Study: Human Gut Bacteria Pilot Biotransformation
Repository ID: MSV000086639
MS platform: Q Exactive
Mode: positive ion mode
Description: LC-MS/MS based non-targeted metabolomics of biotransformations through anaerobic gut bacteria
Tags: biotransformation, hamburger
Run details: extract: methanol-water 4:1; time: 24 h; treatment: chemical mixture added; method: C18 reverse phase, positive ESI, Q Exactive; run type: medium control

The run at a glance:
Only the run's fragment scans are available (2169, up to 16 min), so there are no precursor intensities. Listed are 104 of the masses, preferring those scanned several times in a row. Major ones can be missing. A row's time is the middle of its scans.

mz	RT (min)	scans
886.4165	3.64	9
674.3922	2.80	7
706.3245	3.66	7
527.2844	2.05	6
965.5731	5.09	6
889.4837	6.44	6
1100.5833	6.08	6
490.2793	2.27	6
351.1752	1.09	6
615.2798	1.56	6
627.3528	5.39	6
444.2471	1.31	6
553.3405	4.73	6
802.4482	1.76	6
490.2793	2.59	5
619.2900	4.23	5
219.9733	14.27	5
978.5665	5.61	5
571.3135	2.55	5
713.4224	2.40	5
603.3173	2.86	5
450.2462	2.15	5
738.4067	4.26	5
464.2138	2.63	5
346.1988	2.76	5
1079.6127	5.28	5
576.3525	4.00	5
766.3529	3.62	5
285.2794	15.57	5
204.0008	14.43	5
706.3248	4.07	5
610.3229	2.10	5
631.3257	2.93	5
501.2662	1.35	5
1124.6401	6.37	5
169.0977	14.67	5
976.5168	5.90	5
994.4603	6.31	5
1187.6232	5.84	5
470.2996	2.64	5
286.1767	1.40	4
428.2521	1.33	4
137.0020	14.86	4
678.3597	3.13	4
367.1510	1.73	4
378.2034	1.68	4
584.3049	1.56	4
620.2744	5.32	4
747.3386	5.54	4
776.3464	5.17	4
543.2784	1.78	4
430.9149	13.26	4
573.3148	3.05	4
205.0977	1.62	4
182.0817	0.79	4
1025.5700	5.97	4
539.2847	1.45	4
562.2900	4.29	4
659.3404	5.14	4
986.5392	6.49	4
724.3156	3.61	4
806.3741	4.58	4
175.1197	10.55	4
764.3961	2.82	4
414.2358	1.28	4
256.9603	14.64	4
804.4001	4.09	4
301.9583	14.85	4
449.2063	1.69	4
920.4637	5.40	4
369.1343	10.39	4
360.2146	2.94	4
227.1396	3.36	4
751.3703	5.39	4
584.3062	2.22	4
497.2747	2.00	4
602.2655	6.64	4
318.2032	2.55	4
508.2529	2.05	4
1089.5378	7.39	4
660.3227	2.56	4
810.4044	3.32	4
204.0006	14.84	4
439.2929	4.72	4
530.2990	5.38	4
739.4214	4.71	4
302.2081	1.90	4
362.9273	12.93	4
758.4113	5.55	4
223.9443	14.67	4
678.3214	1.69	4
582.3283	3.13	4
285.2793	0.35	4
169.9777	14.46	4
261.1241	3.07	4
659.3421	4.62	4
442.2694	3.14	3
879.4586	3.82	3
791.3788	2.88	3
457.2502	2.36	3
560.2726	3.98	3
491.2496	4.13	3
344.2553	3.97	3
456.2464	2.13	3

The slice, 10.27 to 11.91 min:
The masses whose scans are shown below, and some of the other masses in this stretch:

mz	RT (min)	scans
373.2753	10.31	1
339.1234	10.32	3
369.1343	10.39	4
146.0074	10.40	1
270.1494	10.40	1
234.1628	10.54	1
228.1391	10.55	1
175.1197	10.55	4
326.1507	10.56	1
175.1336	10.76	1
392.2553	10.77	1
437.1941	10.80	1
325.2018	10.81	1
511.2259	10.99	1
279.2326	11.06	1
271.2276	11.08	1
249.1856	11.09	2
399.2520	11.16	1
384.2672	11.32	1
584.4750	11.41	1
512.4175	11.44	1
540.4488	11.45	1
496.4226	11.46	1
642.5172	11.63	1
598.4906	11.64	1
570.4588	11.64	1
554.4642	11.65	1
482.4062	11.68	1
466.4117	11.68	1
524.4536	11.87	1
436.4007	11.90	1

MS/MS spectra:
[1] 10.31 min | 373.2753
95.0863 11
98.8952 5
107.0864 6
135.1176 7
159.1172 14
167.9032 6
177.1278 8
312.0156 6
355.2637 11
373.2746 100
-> Assigned ions: 355.2637 C24H35O2+, 177.1278 C12H17O+, 159.1172 C12H15+, 95.0863 C7H11+. Composition C24H37O3+; not identified further. (p = 0.93)

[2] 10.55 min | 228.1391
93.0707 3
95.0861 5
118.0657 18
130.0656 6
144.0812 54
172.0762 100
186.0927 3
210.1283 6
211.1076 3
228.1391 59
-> Composition C15H18NO+; not identified further. (p = 1.00)

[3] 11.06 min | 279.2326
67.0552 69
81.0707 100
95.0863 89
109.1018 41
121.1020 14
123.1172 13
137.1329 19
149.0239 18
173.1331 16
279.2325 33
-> Composition C18H31O2+; not identified further. (p = 1.00) Likely class: Fatty Acyls.

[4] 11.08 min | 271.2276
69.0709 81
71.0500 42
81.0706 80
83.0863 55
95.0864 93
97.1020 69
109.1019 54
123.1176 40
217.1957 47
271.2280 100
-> Assigned ions: 109.1019 C8H13+, 97.1020 C7H13+, 95.0864 C7H11+, 83.0863 C6H11+, 81.0706 C6H9+, 69.0709 C5H9+. Composition C16H31O3+; not identified further. (p = 0.97)

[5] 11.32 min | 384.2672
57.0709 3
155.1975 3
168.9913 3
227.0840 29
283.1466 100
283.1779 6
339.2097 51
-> Candidate ion formulas, none certain: C21H39NO3P+, score 0.13. Losses from the precursor: C2H7N to 339.2097.

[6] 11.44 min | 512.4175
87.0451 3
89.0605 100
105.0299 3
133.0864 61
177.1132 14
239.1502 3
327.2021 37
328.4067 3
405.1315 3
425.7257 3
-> C26H58NO8+; most likely C26H54O8 as [M+NH4]+. No structure assigned. (p = 0.96) Likely class: Organooxygen compounds.

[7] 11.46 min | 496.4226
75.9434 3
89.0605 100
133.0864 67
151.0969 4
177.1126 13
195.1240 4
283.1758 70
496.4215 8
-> Assigned ions: 283.1758 C12H27O7+, 195.1240 C8H19O5+. C26H58NO7+; most likely C26H54O7 as [M+NH4]+. No structure assigned. (p = 0.92) Likely class: Organooxygen compounds.

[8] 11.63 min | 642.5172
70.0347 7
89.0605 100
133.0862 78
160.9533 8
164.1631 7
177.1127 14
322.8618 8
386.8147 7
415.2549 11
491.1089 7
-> Assigned ions: 177.1127 C8H17O4+, 133.0862 C6H13O3+, 89.0605 C4H9O2+. C33H72NO10+; most likely C33H68O10 as [M+NH4]+. No structure assigned. (p = 0.85).
Structure candidates for C33H68O10 [M+NH4]+, most likely first:
CCCCCCCCCCCCCCCOCCOCCOCCOCCOCCOCCOCCOCCOCCO, p=0.46
CCCCCCCCCCCCCC(C)OCCOCCOCCOCCOCCOCCOCCOCCOCCO (in silico), p=0.03
something else, p=0.51

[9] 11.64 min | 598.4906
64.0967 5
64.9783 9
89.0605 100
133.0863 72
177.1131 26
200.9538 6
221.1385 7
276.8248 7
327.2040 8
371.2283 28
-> C31H68NO9+; most likely C31H64O9 as [M+NH4]+. No structure assigned. (p = 0.92).
Structure candidates for C31H64O9 [M+NH4]+, most likely first:
CCCCCCCCCCCCCCCOCCOCCOCCOCCOCCOCCOCCOCCO, p=0.26
CCCCCCCCCCCCCC(C)OCCOCCOCCOCCOCCOCCOCCOCCO (in silico), p=0.05
CC(C)CCCC(C)CCCC(C)CCOCCOCCOCCOCCOCCOCCOCCOCCO, p=0.04
something else, p=0.65

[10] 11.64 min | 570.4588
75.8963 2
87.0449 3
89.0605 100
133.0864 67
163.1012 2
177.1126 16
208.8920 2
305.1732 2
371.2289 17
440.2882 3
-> Peaks explained: 371.2289 C16H35O9+, 177.1126 C8H17O4+, 133.0864 C6H13O3+, 89.0605 C4H9O2+. C29H64NO9+; most likely C29H60O9 as [M+NH4]+. No structure assigned. (p = 0.96). Likely class: Organooxygen compounds.
Structure candidates for C29H60O9 [M+NH4]+, most likely first:
CCCCCCCCCCCC(C)OCCOCCOCCOCCOCCOCCOCCOCCO, p=0.26
CCCCCCCCCCCCCOCCOCCOCCOCCOCCOCCOCCOCCO, p=0.14
CCCCCCCCCCC(CC)OCCOCCOCCOCCOCCOCCOCCOCCO (in silico), p=0.04
CCCCCCC(CCCCCC)OCCOCCOCCOCCOCCOCCOCCOCCO (in silico), p=0.03
something else, p=0.53

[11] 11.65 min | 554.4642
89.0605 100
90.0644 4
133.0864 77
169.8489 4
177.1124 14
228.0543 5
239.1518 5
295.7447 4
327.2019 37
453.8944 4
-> C29H64NO8+; most likely C29H60O8 as [M+NH4]+. No structure assigned. (p = 0.98).
Structure candidates for C29H60O8 [M+NH4]+, most likely first:
CCCCCCCCCCCCCCCOCCOCCOCCOCCOCCOCCOCCO, p=0.24
CCCCCCCCCCCCCC(C)OCCOCCOCCOCCOCCOCCOCCO (in silico), p=0.06
something else, p=0.70

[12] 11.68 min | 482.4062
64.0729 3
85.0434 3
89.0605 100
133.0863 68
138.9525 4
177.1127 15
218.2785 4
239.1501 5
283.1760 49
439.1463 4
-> C25H56NO7+; most likely C25H52O7 as [M+NH4]+. No structure assigned. (p = 0.93). Likely class: Organooxygen compounds.
Structure candidates for C25H52O7 [M+NH4]+, most likely first:
CCCCCCCCCCCCCOCCOCCOCCOCCOCCOCCO, p=0.28
CCCCCCCCCCCC(C)OCCOCCOCCOCCOCCOCCO (in silico), p=0.06
something else, p=0.66

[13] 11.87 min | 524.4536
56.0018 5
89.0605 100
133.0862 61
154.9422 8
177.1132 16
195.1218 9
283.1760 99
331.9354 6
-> C28H62NO7+; most likely C28H58O7 as [M+NH4]+. No structure assigned. (p = 0.94).
Structure candidates for C28H58O7 [M+NH4]+, most likely first:
CCCCCCCCCCCCCCCCOCCOCCOCCOCCOCCOCCO, p=0.45
CCCCCCCCCCCCCCC(C)OCCOCCOCCOCCOCCOCCO (in silico), p=0.04
something else, p=0.51

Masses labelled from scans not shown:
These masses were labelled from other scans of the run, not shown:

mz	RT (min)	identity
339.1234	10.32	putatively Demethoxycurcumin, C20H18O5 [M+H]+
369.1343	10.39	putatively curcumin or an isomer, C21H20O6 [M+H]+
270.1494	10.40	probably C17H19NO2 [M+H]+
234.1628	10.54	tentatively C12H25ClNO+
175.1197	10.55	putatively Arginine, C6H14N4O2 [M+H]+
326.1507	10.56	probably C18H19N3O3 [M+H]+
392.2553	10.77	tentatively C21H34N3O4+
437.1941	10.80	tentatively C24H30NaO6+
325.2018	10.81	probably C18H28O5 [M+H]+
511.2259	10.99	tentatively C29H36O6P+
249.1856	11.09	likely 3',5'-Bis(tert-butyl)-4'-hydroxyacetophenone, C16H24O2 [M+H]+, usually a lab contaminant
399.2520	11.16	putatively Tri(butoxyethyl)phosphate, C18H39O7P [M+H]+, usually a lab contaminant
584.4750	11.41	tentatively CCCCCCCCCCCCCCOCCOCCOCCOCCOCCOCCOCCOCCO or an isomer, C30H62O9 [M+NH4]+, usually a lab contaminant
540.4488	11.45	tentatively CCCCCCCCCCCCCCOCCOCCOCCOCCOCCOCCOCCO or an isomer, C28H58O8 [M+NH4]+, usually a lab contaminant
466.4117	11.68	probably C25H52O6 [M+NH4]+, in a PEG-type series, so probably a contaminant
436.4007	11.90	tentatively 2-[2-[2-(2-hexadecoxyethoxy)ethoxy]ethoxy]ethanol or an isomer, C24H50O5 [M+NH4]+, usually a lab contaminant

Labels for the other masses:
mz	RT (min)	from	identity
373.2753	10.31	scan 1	C24H37O3+
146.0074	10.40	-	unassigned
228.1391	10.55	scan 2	C15H18NO+
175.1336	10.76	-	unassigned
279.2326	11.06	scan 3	C18H31O2+
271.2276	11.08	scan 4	C16H31O3+
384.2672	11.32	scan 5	unassigned
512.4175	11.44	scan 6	probably C26H54O8 [M+NH4]+
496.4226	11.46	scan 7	probably C26H54O7 [M+NH4]+, in a PEG-type series, so probably a contaminant
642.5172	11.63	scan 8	probably C33H68O10 [M+NH4]+, in a PEG-type series, so probably a contaminant
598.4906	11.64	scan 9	probably C31H64O9 [M+NH4]+, in a PEG-type series, so probably a contaminant
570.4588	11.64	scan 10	probably C29H60O9 [M+NH4]+
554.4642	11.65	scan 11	probably C29H60O8 [M+NH4]+, in a PEG-type series, so probably a contaminant
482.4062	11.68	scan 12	probably C25H52O7 [M+NH4]+
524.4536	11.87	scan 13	probably C28H58O7 [M+NH4]+